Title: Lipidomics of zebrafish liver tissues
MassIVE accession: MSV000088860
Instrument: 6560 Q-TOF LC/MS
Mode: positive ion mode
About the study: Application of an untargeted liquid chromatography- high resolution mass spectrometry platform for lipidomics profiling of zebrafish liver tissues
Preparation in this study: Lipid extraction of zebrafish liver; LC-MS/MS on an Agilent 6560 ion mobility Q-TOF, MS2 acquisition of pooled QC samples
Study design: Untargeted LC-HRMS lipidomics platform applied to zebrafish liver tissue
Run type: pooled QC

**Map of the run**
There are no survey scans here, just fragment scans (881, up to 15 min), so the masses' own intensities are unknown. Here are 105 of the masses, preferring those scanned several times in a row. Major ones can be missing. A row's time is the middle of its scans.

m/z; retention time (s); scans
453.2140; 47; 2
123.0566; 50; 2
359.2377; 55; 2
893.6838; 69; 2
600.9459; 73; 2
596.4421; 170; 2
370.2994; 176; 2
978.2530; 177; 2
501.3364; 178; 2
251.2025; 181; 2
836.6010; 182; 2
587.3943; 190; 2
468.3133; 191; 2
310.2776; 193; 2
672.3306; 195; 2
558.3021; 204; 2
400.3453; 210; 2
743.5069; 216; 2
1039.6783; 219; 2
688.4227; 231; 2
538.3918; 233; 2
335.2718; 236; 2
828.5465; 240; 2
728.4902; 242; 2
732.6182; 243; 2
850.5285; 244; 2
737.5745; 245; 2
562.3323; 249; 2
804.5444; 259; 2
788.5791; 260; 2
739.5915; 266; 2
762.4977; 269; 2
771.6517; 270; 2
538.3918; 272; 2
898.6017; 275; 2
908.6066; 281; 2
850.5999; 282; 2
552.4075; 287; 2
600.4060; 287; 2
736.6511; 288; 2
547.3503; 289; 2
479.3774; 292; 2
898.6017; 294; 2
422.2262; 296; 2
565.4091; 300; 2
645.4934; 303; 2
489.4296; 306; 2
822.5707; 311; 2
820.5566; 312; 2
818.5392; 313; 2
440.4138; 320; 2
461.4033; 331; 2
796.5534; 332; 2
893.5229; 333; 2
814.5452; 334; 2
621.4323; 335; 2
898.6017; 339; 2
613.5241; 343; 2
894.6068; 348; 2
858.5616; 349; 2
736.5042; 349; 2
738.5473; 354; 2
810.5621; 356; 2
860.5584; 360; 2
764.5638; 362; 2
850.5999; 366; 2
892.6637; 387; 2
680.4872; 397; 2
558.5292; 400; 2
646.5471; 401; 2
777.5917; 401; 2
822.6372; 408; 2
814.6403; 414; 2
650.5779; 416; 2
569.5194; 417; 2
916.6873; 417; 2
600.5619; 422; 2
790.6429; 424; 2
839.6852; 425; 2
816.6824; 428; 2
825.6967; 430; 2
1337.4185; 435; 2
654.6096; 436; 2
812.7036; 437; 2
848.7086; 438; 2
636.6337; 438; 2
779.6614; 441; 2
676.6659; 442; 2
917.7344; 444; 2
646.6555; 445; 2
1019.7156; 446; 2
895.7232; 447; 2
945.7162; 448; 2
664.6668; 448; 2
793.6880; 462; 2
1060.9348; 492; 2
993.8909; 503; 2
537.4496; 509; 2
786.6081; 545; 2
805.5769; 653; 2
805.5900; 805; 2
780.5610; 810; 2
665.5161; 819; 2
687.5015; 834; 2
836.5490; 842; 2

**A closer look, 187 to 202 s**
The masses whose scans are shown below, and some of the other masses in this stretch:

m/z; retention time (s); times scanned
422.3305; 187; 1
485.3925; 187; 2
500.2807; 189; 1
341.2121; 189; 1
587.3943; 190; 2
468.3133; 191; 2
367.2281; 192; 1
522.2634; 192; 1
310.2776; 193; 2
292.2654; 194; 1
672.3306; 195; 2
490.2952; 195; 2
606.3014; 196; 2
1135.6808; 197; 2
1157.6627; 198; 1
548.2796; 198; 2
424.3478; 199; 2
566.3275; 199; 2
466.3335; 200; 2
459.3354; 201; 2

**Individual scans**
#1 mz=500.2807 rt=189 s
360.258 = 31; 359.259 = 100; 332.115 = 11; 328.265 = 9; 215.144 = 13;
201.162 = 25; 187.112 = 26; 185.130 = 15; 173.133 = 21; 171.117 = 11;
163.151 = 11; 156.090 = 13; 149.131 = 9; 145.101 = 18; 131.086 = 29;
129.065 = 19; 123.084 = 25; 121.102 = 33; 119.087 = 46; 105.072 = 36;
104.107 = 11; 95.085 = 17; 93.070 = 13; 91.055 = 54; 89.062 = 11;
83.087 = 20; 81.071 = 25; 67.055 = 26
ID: lysophosphatidylethanolamine; LPE 20:5; C25H42NO7P; [M+H]+.
Peaks:
67.055 = C5H7+
91.055 = C7H7+
93.070 = C7H9+
95.085 = C7H11+
131.086 = C10H11+
145.101 = C11H13+
171.117 = C13H15+
173.133 = C13H17+
187.112 = C13H15O+
201.162 = C15H21+
328.265 = C22H34NO+ (C3H9O6P lost)
359.259 = C23H35O3+ (C2H8NO4P lost)

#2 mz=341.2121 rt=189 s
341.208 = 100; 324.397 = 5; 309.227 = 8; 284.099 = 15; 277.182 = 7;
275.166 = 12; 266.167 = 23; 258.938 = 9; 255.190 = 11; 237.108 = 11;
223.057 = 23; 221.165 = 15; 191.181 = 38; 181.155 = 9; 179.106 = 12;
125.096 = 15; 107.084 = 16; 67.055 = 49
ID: Best ion formula, uncertain: C22H29O3+. This scan alone may not settle the call.

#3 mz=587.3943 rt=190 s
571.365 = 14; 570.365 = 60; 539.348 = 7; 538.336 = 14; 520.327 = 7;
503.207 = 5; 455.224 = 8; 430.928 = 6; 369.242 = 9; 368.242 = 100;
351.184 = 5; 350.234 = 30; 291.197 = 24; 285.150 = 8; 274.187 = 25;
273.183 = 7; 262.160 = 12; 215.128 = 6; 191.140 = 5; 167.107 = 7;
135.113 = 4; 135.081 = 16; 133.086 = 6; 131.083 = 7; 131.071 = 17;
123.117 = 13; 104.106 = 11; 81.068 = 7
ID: Ranked ion formulas (unconfirmed): C30H55N2O9+, score 0.74. Under C30H55N2O9+: assigned product ions: 570.365 C30H52NO9+, 538.336 C29H48NO8+, 520.327 C29H46NO7+, 368.242 C20H34NO5+, 350.234 C20H32NO4+, 291.197 C18H27O3+, 285.150 C18H21O3+, 273.183 C18H25O2+, 262.160 C19H20N+, 215.128 C11H19O4+, 167.107 C10H15O2+, 135.113 C5H15N2O2+, 135.081 C9H11O+, 133.086 C6H13O3+, 131.071 C6H11O3+, 123.117 C9H15+, 104.106 C5H14NO+.

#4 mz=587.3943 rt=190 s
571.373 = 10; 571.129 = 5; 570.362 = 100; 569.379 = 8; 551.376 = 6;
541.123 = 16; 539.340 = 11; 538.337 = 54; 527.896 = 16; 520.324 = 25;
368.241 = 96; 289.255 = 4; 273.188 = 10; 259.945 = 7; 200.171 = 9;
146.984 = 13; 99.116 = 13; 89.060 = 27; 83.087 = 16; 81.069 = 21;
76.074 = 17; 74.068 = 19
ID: Neutral losses: NH3 to 570.362. By mass alone: 99.116 C7H15+, 89.060 C4H9O2+, 81.069 C6H9+. Commonly read as 89.060 (polyethylene glycol unit), though other structures fit.

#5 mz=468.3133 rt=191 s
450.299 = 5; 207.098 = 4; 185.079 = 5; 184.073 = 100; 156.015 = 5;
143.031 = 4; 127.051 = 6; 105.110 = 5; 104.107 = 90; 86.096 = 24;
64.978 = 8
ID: Level 3: LPC 14:0 | C22H46NO7P | [M+H]+. The spectrum gives chain length, not branching or attachment site.
Peaks:
86.096 = C5H12N+
104.107 = C5H14NO+
127.051 = C3H12O3P+
184.073 = C5H15NO4P+
450.299 = C22H45NO6P+ (H2O lost)

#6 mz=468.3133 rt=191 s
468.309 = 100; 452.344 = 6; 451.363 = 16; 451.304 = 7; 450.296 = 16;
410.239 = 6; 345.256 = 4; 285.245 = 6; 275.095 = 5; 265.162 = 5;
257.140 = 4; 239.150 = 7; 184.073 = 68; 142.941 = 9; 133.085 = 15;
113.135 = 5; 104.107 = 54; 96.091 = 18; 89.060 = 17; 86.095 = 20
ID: Level 3: LPC 14:0 | C22H46NO7P | [M+H]+. The spectrum gives chain length, not branching or attachment site.
Peaks:
86.095 = C5H12N+
89.060 = C4H9O2+
104.107 = C5H14NO+
133.085 = C6H13O3+
184.073 = C5H15NO4P+
345.256 = C19H38O3P+ (C3H9NO4 lost)
450.296 = C22H45NO6P+ (H2O lost)
468.309 = C22H47NO7P+ precursor

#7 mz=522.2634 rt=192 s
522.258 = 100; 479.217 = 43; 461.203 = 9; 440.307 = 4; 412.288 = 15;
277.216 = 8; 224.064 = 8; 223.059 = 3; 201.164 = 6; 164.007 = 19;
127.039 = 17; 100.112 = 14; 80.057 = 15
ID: Appears at about the same time as scan 1, and the two masses fit one molecule, C25H42NO7P, as [M+H]+ there and [M+Na]+ here. A weak lead: LPE 20:5, C25H42NO7P, [M+Na]+. Another ion of the same compound would help confirm this. (p = 0.68).
Peaks:
100.112 = C6H14N+
127.039 = C6H7O3+
164.007 = C2H8NNaO4P+
201.164 = C15H21+
277.216 = C18H29O2+
461.203 = C23H35NaO6P+ (C2H7NO lost)
479.217 = C23H37NaO7P+ (C2H5N lost)
522.258 = C25H42NNaO7P+ precursor

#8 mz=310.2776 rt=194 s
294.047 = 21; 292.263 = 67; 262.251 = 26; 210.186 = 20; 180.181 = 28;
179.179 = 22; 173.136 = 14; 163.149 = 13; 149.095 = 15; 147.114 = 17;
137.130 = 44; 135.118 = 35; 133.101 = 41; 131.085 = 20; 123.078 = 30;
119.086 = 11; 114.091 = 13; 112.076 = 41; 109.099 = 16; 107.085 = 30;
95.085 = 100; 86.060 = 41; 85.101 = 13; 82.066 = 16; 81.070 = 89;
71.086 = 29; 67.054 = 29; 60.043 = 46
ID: Composition C19H36NO2+; not identified further. (p = 0.97).
Peaks:
60.043 = C2H6NO+
67.054 = C5H7+
71.086 = C5H11+
81.070 = C6H9+
82.066 = C5H8N+
85.101 = C6H13+
86.060 = C4H8NO+
95.085 = C7H11+
107.085 = C8H11+
112.076 = C6H10NO+ (C13H26O lost)
114.091 = C6H12NO+ (C13H24O lost)
119.086 = C9H11+
131.085 = C10H11+
133.101 = C10H13+
135.118 = C10H15+ (C9H21NO2 lost)
163.149 = C12H19+ (C7H17NO2 lost)
179.179 = C13H23+ (C6H13NO2 lost)
210.186 = C13H24NO+ (C6H12O lost)
292.263 = C19H34NO+ (H2O lost)

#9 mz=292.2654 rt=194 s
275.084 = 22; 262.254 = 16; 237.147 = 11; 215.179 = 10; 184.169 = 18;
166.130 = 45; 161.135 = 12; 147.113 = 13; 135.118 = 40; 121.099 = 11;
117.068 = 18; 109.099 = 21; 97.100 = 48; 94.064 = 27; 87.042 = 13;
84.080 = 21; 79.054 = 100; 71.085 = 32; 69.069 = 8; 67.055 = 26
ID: Best ion formula, uncertain: C19H34NO+. Another ion of the same compound would help confirm this.

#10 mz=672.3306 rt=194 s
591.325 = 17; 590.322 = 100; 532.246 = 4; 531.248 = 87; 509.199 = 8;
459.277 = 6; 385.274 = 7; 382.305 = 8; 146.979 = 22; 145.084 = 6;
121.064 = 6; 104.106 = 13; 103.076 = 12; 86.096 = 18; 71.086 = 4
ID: By mass alone: 104.106 C5H14NO+, 86.096 C5H12N+. Commonly read as 86.096 (leucine or isoleucine immonium), though other structures fit.

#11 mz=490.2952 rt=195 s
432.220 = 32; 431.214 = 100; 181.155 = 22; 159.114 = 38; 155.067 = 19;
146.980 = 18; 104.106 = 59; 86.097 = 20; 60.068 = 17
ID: Comes out with scan 5, and the two masses fit one molecule, C22H46NO7P, as [M+H]+ there and [M+Na]+ here. [M+Na]+ of LPC 14:0, C22H46NO7P. (p = 0.91).
Peaks:
86.097 = C5H12N+
104.106 = C5H14NO+
155.067 = C6H12NaO3+
431.214 = C19H37NaO7P+ (C3H9N lost)

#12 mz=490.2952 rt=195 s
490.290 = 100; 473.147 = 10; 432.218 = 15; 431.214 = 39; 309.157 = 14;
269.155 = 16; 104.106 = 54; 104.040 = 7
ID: Appears at about the same time as scan 5, and together they fit one molecule, C22H46NO7P, as [M+H]+ there and [M+Na]+ here. The ion is then C22H46NNaO7P+.

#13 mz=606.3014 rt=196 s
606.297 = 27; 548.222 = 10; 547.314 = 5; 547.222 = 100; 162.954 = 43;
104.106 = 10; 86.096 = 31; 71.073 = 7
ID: A weak lead: LPC 22:6, C30H50NO7P, [M+K]+. Another ion of the same compound would help confirm this. (p = 0.60).
Peaks:
86.096 = C5H12N+
104.106 = C5H14NO+
547.222 = C27H41KO7P+ (C3H9N lost)
606.297 = C30H50KNO7P+ precursor

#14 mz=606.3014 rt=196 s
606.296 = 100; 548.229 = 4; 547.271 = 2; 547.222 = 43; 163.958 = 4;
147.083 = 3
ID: A weak lead: LPC 22:6, C30H50NO7P, [M+K]+. Another ion of the same compound would help confirm this. (p = 0.52).
Peaks:
547.222 = C27H41KO7P+ (C3H9N lost)
606.296 = C30H50KNO7P+ precursor

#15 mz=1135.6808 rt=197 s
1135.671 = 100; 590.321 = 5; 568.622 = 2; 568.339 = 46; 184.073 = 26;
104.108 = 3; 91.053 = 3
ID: Appears at about the same time as scan 13, and the two masses fit one molecule, C30H50NO7P, as [M+K]+ there and [2M+H]+ here. So this ion is probably C60H101N2O14P2+.

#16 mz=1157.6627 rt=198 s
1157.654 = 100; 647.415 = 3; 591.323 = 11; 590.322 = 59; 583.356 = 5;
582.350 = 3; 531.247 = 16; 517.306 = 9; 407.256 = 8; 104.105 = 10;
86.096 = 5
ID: Appears at about the same time as scan 13, and the two masses fit one molecule, C30H50NO7P, as [M+K]+ there and [2M+Na]+ here. So this ion is probably C60H100N2NaO14P2+.

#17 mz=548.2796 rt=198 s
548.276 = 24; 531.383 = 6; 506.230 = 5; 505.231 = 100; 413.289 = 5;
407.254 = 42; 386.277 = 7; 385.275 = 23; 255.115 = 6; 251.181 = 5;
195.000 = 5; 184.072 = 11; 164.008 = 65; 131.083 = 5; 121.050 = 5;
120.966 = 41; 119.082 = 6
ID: Composition C27H44NNaO7P+; not identified further. (p = 0.98). Class: Glycerophospholipids.
Peaks:
121.050 = C4H9O4+
164.008 = C2H8NNaO4P+
385.275 = C25H37O3+ (C2H7NNaO4P lost)
407.254 = C25H36NaO3+ (C2H8NO4P lost)
505.231 = C25H39NaO7P+ (C2H5N lost)
506.230 = C24H38NNaO7P+ (C3H6 lost)
548.276 = C27H44NNaO7P+ precursor

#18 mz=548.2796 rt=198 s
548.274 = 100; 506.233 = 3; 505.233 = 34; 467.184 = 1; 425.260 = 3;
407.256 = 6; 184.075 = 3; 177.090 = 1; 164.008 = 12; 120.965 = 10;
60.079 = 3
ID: Composition C27H44NNaO7P+; not identified further. (p = 0.98).
Peaks:
164.008 = C2H8NNaO4P+
177.090 = C11H13O2+
184.075 = C12H10NO+
505.233 = C25H39NaO7P+ (C2H5N lost)
548.274 = C27H44NNaO7P+ precursor

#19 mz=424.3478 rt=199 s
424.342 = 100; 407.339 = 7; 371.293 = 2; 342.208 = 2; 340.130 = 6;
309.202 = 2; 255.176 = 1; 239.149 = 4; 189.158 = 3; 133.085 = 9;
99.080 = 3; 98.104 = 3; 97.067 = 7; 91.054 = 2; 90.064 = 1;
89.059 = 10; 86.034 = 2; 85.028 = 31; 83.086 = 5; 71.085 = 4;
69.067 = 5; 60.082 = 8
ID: Composition C25H46NO4+; not identified further. (p = 1.00).
Peaks:
71.085 = C5H11+
83.086 = C6H11+
85.028 = C4H5O2+
91.054 = C7H7+
99.080 = C6H11O+
371.293 = C25H39O2+ (2 H2O + NH3 lost)
407.339 = C25H45NO3+•
424.342 = C25H46NO4+ precursor

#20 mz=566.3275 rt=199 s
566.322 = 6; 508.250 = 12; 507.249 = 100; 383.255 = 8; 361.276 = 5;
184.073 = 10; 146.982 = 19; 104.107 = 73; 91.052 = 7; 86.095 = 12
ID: Likely the lipid LPC 20:4 (C28H50NO7P, [M+Na]+). (p = 0.87).
Peaks:
86.095 = C5H12N+
104.107 = C5H14NO+
146.982 = C2H5NaO4P+
507.249 = C25H41NaO7P+ (C3H9N lost)
566.322 = C28H50NNaO7P+ precursor

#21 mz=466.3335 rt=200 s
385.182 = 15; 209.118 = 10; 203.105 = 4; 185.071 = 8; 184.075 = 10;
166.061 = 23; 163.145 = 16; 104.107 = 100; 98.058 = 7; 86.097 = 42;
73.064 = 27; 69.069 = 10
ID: A weak lead: LPC O-15:1, C23H48NO6P, [M+H]+. (p = 0.52).
Peaks:
69.069 = C5H9+
73.064 = C4H9O+
86.097 = C5H12N+
104.107 = C5H14NO+
209.118 = C12H17O3+

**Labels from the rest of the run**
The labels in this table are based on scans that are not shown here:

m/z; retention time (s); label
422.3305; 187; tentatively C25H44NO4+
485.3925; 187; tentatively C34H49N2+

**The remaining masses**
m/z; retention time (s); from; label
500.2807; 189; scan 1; LPE 20:5, C25H42NO7P [M+H]+
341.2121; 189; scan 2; tentatively C22H29O3+
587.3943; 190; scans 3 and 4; not assigned
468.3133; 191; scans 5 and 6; LPC 14:0, C22H46NO7P [M+H]+
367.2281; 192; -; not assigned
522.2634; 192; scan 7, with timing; probably [M+Na]+ of the molecule that gives 500.2807 (LPE 20:5)
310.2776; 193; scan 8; C19H36NO2+
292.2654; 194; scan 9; tentatively C19H34NO+
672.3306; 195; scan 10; not assigned
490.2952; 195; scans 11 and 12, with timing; probably [M+Na]+ of the molecule that gives 468.3133 (LPC 14:0)
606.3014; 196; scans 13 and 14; tentatively LPC 22:6, C30H50NO7P [M+K]+
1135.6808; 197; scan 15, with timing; probably [2M+H]+ of the molecule that gives 606.3014 (tentatively LPC 22:6)
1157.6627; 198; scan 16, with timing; probably [2M+Na]+ of the molecule that gives 606.3014 (tentatively LPC 22:6)
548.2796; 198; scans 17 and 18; C27H44NNaO7P+
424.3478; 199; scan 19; C25H46NO4+
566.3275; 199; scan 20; likely LPC 20:4, C28H50NO7P [M+Na]+
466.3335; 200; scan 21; tentatively LPC O-15:1, C23H48NO6P [M+H]+
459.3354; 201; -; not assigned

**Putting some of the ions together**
- At 189 s, 2 masses probably come from one molecule, LPE 20:5 (C25H42NO7P): 500.2807 [M+H]+ and 522.2634 [M+Na]+.
- At 191 s, 2 masses probably come from one molecule, LPC 14:0 (C22H46NO7P): 468.3133 [M+H]+ and 490.2952 [M+Na]+.
- At 196 s, 3 masses probably come from one molecule, tentatively LPC 22:6 (C30H50NO7P): 606.3014 [M+K]+, 1135.6808 [2M+H]+ and 1157.6627 [2M+Na]+.